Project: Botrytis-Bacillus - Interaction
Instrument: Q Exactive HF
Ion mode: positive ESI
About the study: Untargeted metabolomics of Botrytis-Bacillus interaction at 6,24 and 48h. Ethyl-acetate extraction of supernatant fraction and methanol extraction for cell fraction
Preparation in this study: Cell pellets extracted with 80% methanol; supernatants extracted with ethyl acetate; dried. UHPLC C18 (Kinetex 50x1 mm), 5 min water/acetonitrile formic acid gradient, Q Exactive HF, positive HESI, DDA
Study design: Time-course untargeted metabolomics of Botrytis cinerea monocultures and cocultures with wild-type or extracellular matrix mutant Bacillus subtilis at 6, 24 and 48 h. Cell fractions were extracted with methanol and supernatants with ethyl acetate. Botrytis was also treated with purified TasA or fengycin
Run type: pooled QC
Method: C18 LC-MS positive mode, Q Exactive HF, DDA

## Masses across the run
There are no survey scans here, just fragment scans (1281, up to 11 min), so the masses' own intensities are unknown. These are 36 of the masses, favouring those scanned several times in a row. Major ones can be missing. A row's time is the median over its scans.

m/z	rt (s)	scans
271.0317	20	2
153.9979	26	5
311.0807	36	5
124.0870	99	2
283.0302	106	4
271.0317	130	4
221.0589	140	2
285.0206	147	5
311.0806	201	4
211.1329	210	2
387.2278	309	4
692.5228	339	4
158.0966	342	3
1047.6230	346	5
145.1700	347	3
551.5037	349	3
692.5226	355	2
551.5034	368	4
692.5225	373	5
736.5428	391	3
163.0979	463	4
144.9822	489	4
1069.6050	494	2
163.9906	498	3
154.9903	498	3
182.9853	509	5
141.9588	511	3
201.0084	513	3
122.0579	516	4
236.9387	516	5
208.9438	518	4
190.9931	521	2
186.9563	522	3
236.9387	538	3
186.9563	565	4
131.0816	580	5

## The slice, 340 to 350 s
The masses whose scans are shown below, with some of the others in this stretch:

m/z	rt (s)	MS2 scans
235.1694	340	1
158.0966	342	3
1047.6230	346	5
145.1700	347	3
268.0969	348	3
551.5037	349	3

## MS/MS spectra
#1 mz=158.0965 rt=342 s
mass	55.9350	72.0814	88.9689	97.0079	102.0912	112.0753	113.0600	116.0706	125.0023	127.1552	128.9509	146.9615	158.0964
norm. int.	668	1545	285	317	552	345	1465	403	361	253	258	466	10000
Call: No confident formula. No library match.

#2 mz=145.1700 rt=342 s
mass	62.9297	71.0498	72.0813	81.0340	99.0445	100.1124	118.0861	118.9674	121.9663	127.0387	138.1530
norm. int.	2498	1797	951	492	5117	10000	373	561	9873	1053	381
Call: C8H21N2+; most likely C8H20N2 as [M+H]+. No structure assigned. Some main peaks are unassigned, so the spectrum may be mixed.

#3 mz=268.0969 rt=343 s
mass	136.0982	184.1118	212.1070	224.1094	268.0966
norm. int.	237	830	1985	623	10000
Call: Composition C16H14NO3+; not identified further. Confidence 0.98.
Assigned peaks:
  268.0966 = precursor
  212.1070 = C14H14NO+
  184.1118 = C13H14N+

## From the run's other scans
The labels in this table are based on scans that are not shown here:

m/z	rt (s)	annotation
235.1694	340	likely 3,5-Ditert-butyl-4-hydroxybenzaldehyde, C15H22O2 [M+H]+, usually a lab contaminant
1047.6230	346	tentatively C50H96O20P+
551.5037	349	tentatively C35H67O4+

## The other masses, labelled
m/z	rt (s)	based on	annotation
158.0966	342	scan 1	unassigned
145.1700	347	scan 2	probably C8H20N2 [M+H]+ (the spectrum may be mixed)
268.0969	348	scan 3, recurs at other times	C16H14NO3+ (perhaps background, or a peak's tail)